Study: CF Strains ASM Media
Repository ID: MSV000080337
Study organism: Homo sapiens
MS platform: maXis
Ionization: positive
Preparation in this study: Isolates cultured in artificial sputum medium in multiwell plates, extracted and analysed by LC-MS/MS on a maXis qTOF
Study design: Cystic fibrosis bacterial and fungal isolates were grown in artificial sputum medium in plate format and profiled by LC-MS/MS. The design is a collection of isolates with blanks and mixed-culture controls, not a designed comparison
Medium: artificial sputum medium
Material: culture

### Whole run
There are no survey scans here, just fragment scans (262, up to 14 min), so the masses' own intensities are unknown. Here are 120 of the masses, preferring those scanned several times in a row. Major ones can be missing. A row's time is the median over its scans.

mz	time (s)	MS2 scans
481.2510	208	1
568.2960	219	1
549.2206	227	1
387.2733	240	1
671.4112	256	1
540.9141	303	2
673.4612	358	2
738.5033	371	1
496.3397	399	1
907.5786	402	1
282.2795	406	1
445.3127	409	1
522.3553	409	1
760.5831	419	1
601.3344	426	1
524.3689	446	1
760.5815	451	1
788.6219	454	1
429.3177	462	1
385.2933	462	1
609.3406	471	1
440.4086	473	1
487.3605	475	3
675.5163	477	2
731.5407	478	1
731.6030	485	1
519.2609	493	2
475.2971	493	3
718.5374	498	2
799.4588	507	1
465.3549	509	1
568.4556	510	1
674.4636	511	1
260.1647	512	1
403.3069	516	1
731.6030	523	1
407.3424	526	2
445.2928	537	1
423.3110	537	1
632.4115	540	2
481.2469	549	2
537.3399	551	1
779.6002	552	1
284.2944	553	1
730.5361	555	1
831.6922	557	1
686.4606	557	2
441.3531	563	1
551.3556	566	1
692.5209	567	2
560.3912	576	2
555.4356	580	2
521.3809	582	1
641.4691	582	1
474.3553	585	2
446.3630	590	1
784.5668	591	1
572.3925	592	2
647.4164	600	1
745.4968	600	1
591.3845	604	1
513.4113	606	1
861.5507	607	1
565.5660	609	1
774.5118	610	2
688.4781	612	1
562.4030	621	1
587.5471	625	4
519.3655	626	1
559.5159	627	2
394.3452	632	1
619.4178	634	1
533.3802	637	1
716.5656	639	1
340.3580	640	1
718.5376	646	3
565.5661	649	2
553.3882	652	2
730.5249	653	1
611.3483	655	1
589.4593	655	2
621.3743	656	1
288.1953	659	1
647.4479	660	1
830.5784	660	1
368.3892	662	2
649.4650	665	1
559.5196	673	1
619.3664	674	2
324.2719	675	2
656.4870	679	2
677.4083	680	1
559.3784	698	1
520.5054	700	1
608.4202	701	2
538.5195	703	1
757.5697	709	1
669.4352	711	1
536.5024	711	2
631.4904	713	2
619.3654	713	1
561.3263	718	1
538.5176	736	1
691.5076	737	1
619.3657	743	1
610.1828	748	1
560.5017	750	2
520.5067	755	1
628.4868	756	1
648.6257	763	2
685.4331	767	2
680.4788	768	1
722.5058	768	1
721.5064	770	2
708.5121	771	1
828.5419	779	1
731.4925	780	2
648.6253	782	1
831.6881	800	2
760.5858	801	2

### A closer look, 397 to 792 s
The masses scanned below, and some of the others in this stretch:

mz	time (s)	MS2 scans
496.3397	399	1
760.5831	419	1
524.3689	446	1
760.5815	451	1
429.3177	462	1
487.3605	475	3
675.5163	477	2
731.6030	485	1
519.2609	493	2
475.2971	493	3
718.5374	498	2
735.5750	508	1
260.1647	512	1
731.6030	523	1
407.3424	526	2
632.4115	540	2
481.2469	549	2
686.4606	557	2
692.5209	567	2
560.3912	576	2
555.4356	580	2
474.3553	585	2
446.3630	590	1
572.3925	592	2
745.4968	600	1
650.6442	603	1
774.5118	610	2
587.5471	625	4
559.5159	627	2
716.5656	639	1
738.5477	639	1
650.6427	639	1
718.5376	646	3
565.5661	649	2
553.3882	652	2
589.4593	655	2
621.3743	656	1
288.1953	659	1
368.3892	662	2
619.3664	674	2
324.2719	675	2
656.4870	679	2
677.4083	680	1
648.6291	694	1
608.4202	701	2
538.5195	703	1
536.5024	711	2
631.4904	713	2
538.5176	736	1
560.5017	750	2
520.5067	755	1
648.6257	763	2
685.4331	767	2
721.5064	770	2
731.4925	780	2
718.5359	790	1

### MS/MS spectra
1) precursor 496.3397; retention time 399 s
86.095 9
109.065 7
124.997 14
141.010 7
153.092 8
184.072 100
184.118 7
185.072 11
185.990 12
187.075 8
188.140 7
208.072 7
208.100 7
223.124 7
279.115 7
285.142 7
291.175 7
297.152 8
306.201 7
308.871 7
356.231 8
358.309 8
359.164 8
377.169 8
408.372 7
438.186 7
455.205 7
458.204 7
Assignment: Ion formula C24H51NO7P+; adduct and structure open. Likely class: Glycerophospholipids.
Assigned peaks: 109.065 C7H9O+ | 153.092 C9H13O2+ | 184.072 C5H15NO4P+ | 187.075 C12H11O2+

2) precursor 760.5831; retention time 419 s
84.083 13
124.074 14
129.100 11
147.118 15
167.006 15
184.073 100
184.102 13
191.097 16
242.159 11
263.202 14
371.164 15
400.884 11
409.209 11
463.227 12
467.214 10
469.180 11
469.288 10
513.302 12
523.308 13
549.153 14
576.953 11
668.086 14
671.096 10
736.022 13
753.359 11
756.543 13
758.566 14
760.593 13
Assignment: Level 3: PC 34:1 | C42H82NO8P | [M+H]+.
Assigned peaks: 124.074 C7H10NO+ | 147.118 C11H15+ | 184.073 C5H15NO4P+ | 263.202 C17H27O2+ | 760.593 C42H83NO8P+ precursor

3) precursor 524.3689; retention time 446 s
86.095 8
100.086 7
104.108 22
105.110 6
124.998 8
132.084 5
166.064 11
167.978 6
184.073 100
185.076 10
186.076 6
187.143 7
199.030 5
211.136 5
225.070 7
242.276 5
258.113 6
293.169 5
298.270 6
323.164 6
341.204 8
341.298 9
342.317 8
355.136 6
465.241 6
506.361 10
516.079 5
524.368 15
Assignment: [M+H]+ of LPC 18:0, C26H54NO7P (rule-based lipid annotation).
Assigned peaks: 86.095 C5H12N+ | 104.108 C5H14NO+ | 184.073 C5H15NO4P+ | 323.164 C14H28O6P+ | 342.317 C24H40N+ | 506.361 C26H53NO6P+ loss of H2O | 524.368 C26H55NO7P+ precursor

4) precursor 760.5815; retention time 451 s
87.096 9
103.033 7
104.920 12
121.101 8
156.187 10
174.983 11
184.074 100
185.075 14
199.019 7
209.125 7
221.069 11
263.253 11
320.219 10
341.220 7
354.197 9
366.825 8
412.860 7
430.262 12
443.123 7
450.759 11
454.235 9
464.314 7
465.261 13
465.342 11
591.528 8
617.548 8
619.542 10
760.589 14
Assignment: Lipid: PC 34:1 (C42H82NO8P, [M+H]+). Only the total of carbons and double bonds is known.
Assigned peaks: 121.101 C9H13+ | 184.074 C5H15NO4P+ | 464.314 C23H47NO6P+ | 465.261 C22H42O8P+ | 619.542 C36H76O5P+ | 760.589 C42H83NO8P+ precursor

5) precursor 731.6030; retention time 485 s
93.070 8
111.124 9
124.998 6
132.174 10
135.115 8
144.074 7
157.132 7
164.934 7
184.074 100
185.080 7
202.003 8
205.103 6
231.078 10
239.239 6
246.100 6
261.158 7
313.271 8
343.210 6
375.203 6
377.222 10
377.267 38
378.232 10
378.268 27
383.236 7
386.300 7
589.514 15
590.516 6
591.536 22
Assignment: Fragments are those of a sphingomyelin. Mass fits SM 36:1;O2, C41H83N2O6P, as [M+H]+.
Assigned peaks: 93.070 C7H9+ | 124.998 C4HN2O3+ | 157.132 C8H17N2O+ | 184.074 C5H15NO4P+ | 239.239 C16H31O+ | 261.158 C15H21N2O2+ | 313.271 C19H37O3+ | 375.203 C17H32N2O5P+

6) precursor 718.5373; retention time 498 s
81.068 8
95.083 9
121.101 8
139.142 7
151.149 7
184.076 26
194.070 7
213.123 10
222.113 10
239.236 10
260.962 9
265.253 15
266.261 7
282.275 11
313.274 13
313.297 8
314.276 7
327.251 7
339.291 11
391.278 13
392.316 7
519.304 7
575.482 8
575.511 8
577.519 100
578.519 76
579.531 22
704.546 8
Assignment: Ion formula C39H77NO8P+; adduct and structure open. Likely class: Glycerophospholipids.
Assigned peaks: 121.101 C9H13+ | 151.149 C11H19+ | 184.076 C12H10NO+ | 222.113 C12H16NO3+ | 239.236 C16H31O+ | 265.253 C18H33O+ | 313.274 C19H37O3+ | 327.251 C19H35O4+ | 339.291 C21H39O3+ | 392.316 C24H42NO3+ | 519.304 C26H48O8P+ | 575.482 C33H68O5P+ | 577.519 C37H69O4+

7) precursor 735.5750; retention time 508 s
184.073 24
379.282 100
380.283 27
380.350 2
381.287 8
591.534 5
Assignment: Ion formula C42H80NaO8+; adduct and structure open.

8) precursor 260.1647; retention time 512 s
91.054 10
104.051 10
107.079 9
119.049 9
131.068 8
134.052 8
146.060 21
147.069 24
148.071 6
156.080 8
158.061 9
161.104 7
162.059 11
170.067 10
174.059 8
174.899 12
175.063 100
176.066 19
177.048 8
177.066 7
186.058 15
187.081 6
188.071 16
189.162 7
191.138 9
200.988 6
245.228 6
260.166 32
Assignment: Ion C16H22NO2+, likely [M+H]+ of C16H21NO2; structure open. Likely class: Quinolines and derivatives.
Ranked candidates for C16H21NO2 [M+H]+: 2-heptyl-3-hydroxy-4(1H)-Quinolone, CCCCCCCc1nc2ccccc2c(O)c1O, p=0.20 | other, p=0.80
Assigned peaks: 91.054 C7H7+ | 119.049 C8H7O+ | 146.060 C9H8NO+ | 156.080 C11H10N+ | 158.061 C10H8NO+ | 188.071 C11H10NO2+ loss of C5H12 | 260.166 C16H22NO2+ precursor

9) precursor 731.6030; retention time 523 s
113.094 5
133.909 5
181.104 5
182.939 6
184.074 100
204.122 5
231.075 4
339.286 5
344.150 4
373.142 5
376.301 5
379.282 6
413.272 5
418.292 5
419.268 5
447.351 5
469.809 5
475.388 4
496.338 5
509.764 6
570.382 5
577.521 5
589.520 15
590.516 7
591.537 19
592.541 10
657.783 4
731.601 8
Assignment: sphingomyelin; SM 36:1;O2; C41H83N2O6P; [M+H]+.
Assigned peaks: 184.074 C5H15NO4P+ | 376.301 C27H38N+ | 419.268 C20H40N2O5P+ | 592.541 C34H75NO4P+ | 731.601 C41H84N2O6P+ precursor

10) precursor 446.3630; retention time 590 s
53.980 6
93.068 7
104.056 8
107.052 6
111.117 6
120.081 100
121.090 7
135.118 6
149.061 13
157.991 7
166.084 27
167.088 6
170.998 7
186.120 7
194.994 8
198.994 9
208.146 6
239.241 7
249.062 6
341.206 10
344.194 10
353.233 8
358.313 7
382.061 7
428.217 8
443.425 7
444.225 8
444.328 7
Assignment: Ion formula C28H48NO3+; adduct and structure open. Likely class: Carboxylic acids and derivatives.
Ranked candidates for C28H47NO3 [M+H]+: 2-(nonadecanoylamino)-3-phenylpropanoic acid, CCCCCCCCCCCCCCCCCCC(=O)NC(Cc1ccccc1)C(=O)O (in silico), p=0.08 | methyl (2S)-2-(octadecanoylamino)-3-phenylpropanoate, CCCCCCCCCCCCCCCCCC(=O)NC(Cc1ccccc1)C(=O)OC (in silico), p=0.06 | other, p=0.86
Assigned peaks: 111.117 C8H15+ | 120.081 C8H10N+ | 135.118 C10H15+ | 358.313 C24H40NO+ loss of C4H8O2

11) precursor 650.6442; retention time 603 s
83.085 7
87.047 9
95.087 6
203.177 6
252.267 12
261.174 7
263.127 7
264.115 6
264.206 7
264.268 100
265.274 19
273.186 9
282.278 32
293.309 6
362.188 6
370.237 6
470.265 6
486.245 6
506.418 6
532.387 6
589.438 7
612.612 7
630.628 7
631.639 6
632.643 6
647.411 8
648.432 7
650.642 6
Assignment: ceramide; Cer 18:1;O2/24:0; C42H83NO3; [M+H]+. Double-bond positions are not determined.
Assigned peaks: 83.085 C6H11+ | 95.087 C7H11+ | 252.267 C17H34N+ | 264.268 C18H34N+ | 282.278 C18H36NO+ | 650.642 C42H84NO3+ precursor

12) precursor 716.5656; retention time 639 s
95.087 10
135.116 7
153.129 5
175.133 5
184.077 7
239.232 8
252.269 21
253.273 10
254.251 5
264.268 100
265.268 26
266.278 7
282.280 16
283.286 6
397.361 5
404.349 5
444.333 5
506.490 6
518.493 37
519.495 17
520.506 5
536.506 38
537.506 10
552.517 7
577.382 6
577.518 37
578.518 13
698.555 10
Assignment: Ion C40H78NO9+, likely [M+H]+ of C40H77NO9; structure open. Likely class: Sphingolipids.
Assigned peaks: 95.087 C7H11+ | 135.116 C10H15+ | 153.129 C10H17O+ | 175.133 C9H19O3+ | 252.269 C17H34N+ | 264.268 C18H34N+ | 282.280 C18H36NO+ | 444.333 C24H46NO6+ | 506.490 C33H64NO2+ | 518.493 C34H64NO2+ | 520.506 C34H66NO2+ | 536.506 C34H66NO3+ | 537.506 C38H65O+ | 552.517 C38H66NO+ | 577.518 C37H69O4+ | 578.518 C36H68NO4+ | 698.555 C40H76NO8+ loss of H2O

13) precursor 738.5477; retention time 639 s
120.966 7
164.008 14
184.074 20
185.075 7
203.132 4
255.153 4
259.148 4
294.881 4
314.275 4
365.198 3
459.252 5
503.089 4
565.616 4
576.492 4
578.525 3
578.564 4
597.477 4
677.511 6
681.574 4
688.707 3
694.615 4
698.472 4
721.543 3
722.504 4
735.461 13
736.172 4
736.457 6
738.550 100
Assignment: Elutes with scan 12, and together they fit one molecule, C40H77NO9, as [M+H]+ there and [M+Na]+ here. Going by this scan only: Lipid: PC O-34:5 (C42H76NO7P, [M+H]+).
Assigned peaks: 459.252 C23H40O7P+ | 578.564 C41H72N+ | 738.550 C42H77NO7P+ precursor

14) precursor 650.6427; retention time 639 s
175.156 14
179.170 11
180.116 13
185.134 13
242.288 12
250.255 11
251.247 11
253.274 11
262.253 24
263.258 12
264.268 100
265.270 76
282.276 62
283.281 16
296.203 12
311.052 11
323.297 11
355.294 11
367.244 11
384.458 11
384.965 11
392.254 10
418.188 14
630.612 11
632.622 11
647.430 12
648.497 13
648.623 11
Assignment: ceramide; Cer 18:1;O2/24:0; C42H83NO3; [M+H]+. Double-bond positions are not determined.
Assigned peaks: 185.134 C14H17+ | 262.253 C18H32N+ | 264.268 C18H34N+ | 323.297 C21H39O2+

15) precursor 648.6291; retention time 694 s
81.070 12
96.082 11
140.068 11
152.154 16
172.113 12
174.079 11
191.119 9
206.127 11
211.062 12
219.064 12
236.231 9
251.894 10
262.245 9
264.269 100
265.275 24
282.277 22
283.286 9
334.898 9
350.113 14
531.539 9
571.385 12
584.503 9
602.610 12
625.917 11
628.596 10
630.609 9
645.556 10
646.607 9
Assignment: Level 3: Cer 18:1;O2/24:1 | C42H81NO3 | [M+H]+.
Assigned peaks: 81.070 C6H9+ | 96.082 C6H10N+ | 172.113 C12H14N+ | 264.269 C18H34N+ | 282.277 C18H36NO+

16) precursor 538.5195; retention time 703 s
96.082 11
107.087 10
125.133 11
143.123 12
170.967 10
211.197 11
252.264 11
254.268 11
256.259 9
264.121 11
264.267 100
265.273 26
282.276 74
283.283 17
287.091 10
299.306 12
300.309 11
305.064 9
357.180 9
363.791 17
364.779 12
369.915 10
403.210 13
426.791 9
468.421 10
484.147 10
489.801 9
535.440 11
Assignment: [M+H]+ of Cer 18:1;O2/16:0, C34H67NO3 (rule-based lipid annotation). Double-bond positions are not determined.
Assigned peaks: 96.082 C6H10N+ | 125.133 C9H17+ | 264.267 C18H34N+

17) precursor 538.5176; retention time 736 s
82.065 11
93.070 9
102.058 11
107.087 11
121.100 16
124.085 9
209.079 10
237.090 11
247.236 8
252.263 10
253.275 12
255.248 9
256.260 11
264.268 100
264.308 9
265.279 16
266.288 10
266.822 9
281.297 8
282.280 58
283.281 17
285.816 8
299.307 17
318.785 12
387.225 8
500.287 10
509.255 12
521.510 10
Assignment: The fragments point to ceramide: Cer 18:1;O2/16:0, C34H67NO3, [M+H]+.
Assigned peaks: 82.065 C5H8N+ | 93.070 C7H9+ | 107.087 C8H11+ | 264.268 C18H34N+ | 282.280 C18H36NO+

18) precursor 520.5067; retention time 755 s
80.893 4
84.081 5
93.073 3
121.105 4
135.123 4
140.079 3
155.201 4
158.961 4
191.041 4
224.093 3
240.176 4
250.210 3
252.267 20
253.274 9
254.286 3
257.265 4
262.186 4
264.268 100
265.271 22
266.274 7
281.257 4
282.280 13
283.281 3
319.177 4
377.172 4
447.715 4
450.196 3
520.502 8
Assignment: [M+H-H2O]+ of Cer 18:1;O2/16:0, C34H67NO3 (rule-based lipid annotation).
Assigned peaks: 84.081 C5H10N+ | 252.267 C17H34N+ | 264.268 C18H34N+ | 282.280 C18H36NO+

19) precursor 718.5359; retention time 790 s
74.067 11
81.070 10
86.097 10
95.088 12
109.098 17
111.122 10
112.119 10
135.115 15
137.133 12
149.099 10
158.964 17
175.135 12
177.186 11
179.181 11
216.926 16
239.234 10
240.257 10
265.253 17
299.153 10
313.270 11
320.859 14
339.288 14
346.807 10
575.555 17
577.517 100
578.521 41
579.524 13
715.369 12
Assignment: Fragments are those of a phosphatidylethanolamine. Mass fits PE 34:1, C39H76NO8P, as [M+H]+.
Assigned peaks: 81.070 C6H9+ | 137.133 C10H17+ | 179.181 C13H23+ | 265.253 C18H33O+ | 339.288 C21H39O3+ | 577.517 C37H69O4+

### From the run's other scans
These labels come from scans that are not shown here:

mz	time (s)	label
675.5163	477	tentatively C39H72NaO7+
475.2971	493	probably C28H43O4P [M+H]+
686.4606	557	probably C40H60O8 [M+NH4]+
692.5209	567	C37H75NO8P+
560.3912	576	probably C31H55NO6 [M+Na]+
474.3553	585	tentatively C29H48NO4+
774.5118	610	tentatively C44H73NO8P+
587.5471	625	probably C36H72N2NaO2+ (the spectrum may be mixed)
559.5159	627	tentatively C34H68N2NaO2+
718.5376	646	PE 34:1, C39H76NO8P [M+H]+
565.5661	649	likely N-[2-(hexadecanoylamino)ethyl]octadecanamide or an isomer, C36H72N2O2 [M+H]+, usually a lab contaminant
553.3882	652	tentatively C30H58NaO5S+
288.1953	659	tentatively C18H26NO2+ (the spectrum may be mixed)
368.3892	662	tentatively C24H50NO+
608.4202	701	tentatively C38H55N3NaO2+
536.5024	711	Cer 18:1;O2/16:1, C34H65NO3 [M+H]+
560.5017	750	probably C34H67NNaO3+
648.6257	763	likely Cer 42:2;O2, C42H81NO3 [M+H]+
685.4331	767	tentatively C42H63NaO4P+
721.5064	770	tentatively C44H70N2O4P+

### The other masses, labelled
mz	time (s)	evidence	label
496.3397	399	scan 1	C24H51NO7P+
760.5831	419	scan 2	PC 34:1, C42H82NO8P [M+H]+
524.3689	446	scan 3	LPC 18:0, C26H54NO7P [M+H]+
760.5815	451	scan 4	PC 34:1, C42H82NO8P [M+H]+
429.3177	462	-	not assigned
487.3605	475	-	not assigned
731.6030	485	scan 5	SM 36:1;O2, C41H83N2O6P [M+H]+
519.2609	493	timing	probably [M+2Na-H]+ of the molecule that gives 475.2971 (C28H43O4P)
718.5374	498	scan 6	C39H77NO8P+
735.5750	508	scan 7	C42H80NaO8+
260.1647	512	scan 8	probably C16H21NO2 [M+H]+
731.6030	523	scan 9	SM 36:1;O2, C41H83N2O6P [M+H]+
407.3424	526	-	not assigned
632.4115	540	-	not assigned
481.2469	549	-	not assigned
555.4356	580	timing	probably [M+NH4]+ of the molecule that gives 560.3912 (C31H55NO6)
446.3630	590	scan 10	C28H48NO3+
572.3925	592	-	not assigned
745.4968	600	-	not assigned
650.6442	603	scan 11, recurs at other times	Cer 18:1;O2/24:0, C42H83NO3 [M+H]+ (perhaps background, or a peak's tail)
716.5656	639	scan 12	probably C40H77NO9 [M+H]+
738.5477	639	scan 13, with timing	PC O-34:5, C42H76NO7P [M+H]+, though it may just be [M+Na]+ of the molecule that gives 716.5656 (C40H77NO9)
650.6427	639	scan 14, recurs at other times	Cer 18:1;O2/24:0, C42H83NO3 [M+H]+ (perhaps background, or a peak's tail)
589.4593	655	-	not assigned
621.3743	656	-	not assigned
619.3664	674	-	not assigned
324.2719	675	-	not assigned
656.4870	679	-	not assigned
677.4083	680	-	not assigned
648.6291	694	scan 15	Cer 18:1;O2/24:1, C42H81NO3 [M+H]+
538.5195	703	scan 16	Cer 18:1;O2/16:0, C34H67NO3 [M+H]+
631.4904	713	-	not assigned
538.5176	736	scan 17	Cer 18:1;O2/16:0, C34H67NO3 [M+H]+
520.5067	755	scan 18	Cer 18:1;O2/16:0, C34H67NO3 [M+H-H2O]+
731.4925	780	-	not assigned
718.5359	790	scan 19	PE 34:1, C39H76NO8P [M+H]+

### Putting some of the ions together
- At 493 s, 2 masses probably come from one molecule, C28H43O4P: 475.2971 [M+H]+ and 519.2609 [M+2Na-H]+.
- At 576 s, 2 masses probably come from one molecule, C31H55NO6: 560.3912 [M+Na]+ and 555.4356 [M+NH4]+.